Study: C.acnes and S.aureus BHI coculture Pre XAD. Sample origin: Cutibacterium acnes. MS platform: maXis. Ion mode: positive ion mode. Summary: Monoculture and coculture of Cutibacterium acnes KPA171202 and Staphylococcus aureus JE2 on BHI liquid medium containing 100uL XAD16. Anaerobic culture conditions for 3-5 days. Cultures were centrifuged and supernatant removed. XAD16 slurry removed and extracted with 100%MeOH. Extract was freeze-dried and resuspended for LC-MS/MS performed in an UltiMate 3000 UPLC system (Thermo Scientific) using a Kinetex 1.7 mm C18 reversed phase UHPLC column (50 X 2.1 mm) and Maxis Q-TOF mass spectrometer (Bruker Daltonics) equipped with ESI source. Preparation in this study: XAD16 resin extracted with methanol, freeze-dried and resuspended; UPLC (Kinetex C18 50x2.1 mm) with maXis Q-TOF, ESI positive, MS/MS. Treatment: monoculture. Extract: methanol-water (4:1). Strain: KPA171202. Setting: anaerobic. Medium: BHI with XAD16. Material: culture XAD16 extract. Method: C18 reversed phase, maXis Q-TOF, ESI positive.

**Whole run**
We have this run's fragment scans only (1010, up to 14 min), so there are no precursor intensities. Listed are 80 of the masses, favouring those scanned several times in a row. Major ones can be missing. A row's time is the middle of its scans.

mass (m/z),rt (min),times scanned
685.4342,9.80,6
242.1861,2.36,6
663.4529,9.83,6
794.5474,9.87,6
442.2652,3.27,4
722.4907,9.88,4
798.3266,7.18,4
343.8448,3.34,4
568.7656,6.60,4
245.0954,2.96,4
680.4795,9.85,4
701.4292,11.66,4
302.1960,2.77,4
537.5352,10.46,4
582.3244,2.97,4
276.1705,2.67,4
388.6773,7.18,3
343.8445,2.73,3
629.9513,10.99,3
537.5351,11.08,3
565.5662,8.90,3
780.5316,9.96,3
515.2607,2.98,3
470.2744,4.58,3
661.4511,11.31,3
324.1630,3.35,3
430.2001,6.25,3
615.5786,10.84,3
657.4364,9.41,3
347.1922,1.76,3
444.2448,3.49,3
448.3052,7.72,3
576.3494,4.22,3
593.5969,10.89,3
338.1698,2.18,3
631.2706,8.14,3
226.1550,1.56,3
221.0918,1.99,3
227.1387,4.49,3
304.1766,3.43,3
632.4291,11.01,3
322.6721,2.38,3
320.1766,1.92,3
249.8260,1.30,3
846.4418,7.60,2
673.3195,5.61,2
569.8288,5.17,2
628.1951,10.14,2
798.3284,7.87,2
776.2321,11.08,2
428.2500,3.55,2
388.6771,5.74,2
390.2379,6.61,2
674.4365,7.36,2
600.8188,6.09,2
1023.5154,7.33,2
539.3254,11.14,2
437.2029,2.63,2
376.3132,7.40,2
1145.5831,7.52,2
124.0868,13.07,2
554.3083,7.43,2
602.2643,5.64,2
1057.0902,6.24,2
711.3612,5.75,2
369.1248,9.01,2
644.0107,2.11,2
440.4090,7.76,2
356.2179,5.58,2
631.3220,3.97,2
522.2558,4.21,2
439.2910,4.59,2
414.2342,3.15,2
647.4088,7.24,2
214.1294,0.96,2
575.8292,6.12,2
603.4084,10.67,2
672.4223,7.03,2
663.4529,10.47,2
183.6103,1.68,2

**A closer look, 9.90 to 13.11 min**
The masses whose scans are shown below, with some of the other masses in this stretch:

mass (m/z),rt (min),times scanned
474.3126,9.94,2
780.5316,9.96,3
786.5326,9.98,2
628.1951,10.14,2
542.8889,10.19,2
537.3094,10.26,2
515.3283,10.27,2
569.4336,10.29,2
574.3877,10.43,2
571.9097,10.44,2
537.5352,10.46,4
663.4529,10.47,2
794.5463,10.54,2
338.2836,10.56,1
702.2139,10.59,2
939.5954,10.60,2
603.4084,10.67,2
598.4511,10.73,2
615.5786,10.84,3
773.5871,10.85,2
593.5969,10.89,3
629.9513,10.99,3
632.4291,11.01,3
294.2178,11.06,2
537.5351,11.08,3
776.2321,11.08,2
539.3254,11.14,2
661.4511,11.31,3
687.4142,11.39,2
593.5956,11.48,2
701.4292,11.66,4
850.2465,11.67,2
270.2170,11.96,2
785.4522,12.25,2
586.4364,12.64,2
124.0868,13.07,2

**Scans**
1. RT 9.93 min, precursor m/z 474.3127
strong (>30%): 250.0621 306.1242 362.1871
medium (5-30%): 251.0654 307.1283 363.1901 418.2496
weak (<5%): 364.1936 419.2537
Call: Ion formula probably C28H45NO3P+. Likely class: Benzene and substituted derivatives.
Chance of each structure for C28H44NO3P [M+H]+: CC(C)(C)c1ccc(OP(N)(=O)Oc2ccc(C(C)(C)C)cc2C(C)(C)C)c(C(C)(C)C)c1 (in silico), p=18%; none of these, p=82%
Peak assignments: 250.0621 C12H13NO3P+; 306.1242 C16H21NO3P+; 362.1871 C20H29NO3P+; 418.2496 C24H37NO3P+

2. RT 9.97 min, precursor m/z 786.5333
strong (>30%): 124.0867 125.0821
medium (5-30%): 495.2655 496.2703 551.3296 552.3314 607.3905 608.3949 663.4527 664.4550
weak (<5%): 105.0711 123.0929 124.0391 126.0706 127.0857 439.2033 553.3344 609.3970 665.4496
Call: Low-mass fragments fit 125.0821 C5H9N4+, 124.0867 C6H10N3+.

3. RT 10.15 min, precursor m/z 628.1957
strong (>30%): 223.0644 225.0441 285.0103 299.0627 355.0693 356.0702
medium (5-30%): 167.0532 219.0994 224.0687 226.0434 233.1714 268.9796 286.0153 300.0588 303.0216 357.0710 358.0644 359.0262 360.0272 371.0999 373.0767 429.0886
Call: Likely siloxane background ion.

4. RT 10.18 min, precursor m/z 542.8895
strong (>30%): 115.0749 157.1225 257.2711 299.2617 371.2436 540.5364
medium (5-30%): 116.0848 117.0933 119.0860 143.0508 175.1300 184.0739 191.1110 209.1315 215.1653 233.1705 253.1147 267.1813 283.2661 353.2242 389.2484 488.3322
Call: Low-mass fragments fit 157.1225 C9H17O2+, 115.0749 C6H11O2+.

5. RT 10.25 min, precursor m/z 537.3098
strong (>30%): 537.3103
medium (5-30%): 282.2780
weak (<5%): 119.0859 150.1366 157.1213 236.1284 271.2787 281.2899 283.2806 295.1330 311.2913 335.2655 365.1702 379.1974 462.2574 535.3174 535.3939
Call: Ion formula probably C31H47NaO4P+. This ion alone may not settle the call.

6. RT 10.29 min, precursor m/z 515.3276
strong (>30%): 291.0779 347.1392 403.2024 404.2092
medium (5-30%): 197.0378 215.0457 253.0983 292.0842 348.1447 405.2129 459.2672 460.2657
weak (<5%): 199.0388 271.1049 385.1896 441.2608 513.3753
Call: C31H48O4P+; most likely C31H47O4P as [M+H]+. No structure assigned.
Chance of each structure for C31H47O4P [M+H]+: CC(=O)CP(=O)(Oc1ccc(C(C)(C)C)cc1C(C)(C)C)Oc1ccc(C(C)(C)C)cc1C(C)(C)C (in silico), p=6%; CC(C)(C)c1cc2c(c(C(C)(C)C)c1)OP(=O)(O)Oc1c(cc(C(C)(C)C)cc1C(C)(C)C)CCC2, p=6%; none of these, p=88%
Peak assignments: 215.0457 C9H12O4P+; 253.0983 C13H18O3P+; 291.0779 C15H16O4P+; 347.1392 C19H24O4P+; 403.2024 C23H32O4P+; 404.2092 C23H33O4P+•

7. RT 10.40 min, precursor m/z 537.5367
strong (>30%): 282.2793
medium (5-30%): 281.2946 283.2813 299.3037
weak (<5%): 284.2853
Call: Tentatively N-[2-(hexadecanoylamino)ethyl]hexadecanamide, CCCCCCCCCCCCCCCC(=O)NCCNC(=O)CCCCCCCCCCCCCCC or a related isomer (C34H68N2O2, [M+H]+). A better scan would help confirm this.
Peak assignments: 281.2946 C18H37N2+; 282.2793 C18H36NO+

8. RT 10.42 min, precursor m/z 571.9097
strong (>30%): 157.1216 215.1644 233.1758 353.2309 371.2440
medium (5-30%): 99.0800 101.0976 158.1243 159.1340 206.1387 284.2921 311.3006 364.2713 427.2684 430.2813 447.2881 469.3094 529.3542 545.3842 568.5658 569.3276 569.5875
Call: Low-mass fragments fit 157.1216 C9H17O2+, 99.0800 C6H11O+.

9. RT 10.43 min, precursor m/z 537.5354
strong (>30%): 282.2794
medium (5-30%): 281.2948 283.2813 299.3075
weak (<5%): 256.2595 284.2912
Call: Tentatively N-[2-(hexadecanoylamino)ethyl]hexadecanamide, CCCCCCCCCCCCCCCC(=O)NCCNC(=O)CCCCCCCCCCCCCCC or a related isomer (C34H68N2O2, [M+H]+). A better scan would help confirm this.
Peak assignments: 281.2948 C18H37N2+; 282.2794 C18H36NO+

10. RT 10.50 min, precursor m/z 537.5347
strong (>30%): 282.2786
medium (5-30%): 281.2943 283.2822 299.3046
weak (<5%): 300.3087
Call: Tentatively N-[2-(hexadecanoylamino)ethyl]hexadecanamide, CCCCCCCCCCCCCCCC(=O)NCCNC(=O)CCCCCCCCCCCCCCC or a related isomer (C34H68N2O2, [M+H]+).
Peak assignments: 281.2943 C18H37N2+; 282.2786 C18H36NO+; 299.3046 C18H39N2O+

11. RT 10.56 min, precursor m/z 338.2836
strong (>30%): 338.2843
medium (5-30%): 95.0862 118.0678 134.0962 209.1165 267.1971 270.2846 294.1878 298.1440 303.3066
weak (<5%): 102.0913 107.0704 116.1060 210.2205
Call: Ion formula probably C24H36N+.

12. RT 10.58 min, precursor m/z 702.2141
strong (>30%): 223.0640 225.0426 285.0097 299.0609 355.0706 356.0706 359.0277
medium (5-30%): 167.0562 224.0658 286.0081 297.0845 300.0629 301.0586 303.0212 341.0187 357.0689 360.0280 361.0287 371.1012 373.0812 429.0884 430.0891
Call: Likely siloxane background ion.

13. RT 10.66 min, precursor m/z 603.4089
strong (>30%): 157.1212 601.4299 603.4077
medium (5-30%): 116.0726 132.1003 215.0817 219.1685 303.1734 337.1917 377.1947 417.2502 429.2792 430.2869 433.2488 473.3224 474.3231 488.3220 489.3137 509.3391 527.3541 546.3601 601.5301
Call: Ion formula probably C30H60NaO10+. A better scan would help confirm this.

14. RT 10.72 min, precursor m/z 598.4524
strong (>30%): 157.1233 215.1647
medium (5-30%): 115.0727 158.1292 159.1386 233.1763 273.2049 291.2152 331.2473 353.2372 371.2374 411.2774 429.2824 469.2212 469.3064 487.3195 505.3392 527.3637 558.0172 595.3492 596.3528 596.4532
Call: Ion formula probably C30H64NO10+. This ion alone may not settle the call.

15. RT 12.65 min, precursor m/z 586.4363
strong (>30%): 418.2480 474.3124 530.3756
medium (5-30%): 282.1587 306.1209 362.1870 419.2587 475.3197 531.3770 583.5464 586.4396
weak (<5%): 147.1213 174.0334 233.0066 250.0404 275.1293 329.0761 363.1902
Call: C36H61NO3P+; most likely C36H60NO3P as [M+H]+. No structure assigned.
Chance of each structure for C36H60NO3P [M+H]+: CCCCN(CCCC)P(=O)(Oc1ccc(C(C)(C)C)cc1C(C)(C)C)Oc1ccc(C(C)(C)C)cc1C(C)(C)C (in silico), p=11%; CC(C)(C)c1cc(C(C)(C)C)c(OP(N)(=O)Oc2c(C(C)(C)C)cc(C(C)(C)C)cc2C(C)(C)C)c(C(C)(C)C)c1 (in silico), p=3%; none of these, p=86%
Peak assignments: 362.1870 C20H29NO3P+; 474.3124 C28H45NO3P+; 475.3197 C28H46NO3P+•; 530.3756 C32H53NO3P+; 586.4396 C36H61NO3P+ precursor

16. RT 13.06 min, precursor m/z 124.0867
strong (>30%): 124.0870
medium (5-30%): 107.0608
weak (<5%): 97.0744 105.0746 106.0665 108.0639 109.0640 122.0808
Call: C6H10N3+; most likely C6H9N3 as [M+H]+. No structure assigned.
Chance of each structure for C6H9N3 [M+H]+: benzene-1,2,4-triamine, Nc1ccc(N)c(N)c1, p=13%; benzene-1,3,5-triamine, Nc1cc(N)cc(N)c1, p=12%; benzene-1,2,3-triamine, Nc1cccc(N)c1N, p=4%; none of these, p=71%
Peak assignments: 107.0608 C6H7N2+

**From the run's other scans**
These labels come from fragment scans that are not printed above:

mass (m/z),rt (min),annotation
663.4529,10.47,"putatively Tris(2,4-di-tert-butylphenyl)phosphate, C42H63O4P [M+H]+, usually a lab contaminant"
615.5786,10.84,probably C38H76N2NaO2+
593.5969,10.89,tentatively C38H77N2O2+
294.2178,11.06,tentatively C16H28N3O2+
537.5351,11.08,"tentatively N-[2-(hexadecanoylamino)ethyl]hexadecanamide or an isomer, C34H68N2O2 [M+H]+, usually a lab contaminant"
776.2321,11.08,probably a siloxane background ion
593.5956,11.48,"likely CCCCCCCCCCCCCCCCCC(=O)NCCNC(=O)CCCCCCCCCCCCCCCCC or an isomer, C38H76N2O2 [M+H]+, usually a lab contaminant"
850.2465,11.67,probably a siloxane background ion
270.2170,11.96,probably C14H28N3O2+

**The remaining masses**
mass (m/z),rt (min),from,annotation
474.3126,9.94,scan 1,tentatively C28H45NO3P+
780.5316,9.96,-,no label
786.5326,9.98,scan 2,no label
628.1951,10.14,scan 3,probably a siloxane background ion
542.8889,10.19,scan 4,no label
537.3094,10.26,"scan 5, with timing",probably [M+Na]+ of the molecule that gives 515.3283 (C31H47O4P)
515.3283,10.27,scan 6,probably C31H47O4P [M+H]+
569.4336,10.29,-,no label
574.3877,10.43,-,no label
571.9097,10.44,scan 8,no label
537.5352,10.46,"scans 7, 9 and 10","tentatively N-[2-(hexadecanoylamino)ethyl]hexadecanamide or an isomer, C34H68N2O2 [M+H]+, usually a lab contaminant"
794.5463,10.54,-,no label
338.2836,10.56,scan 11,tentatively C24H36N+
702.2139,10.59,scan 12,probably a siloxane background ion
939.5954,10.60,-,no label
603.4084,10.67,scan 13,tentatively C30H60NaO10+
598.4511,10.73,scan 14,tentatively C30H64NO10+
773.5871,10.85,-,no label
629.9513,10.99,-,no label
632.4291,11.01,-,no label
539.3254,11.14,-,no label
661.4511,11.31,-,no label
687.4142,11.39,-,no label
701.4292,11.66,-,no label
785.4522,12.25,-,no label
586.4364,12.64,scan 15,probably C36H60NO3P [M+H]+
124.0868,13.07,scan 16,probably C6H9N3 [M+H]+

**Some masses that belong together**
- At 10.27 min, 2 masses probably come from one molecule, C31H47O4P: 515.3283 [M+H]+ and 537.3094 [M+Na]+.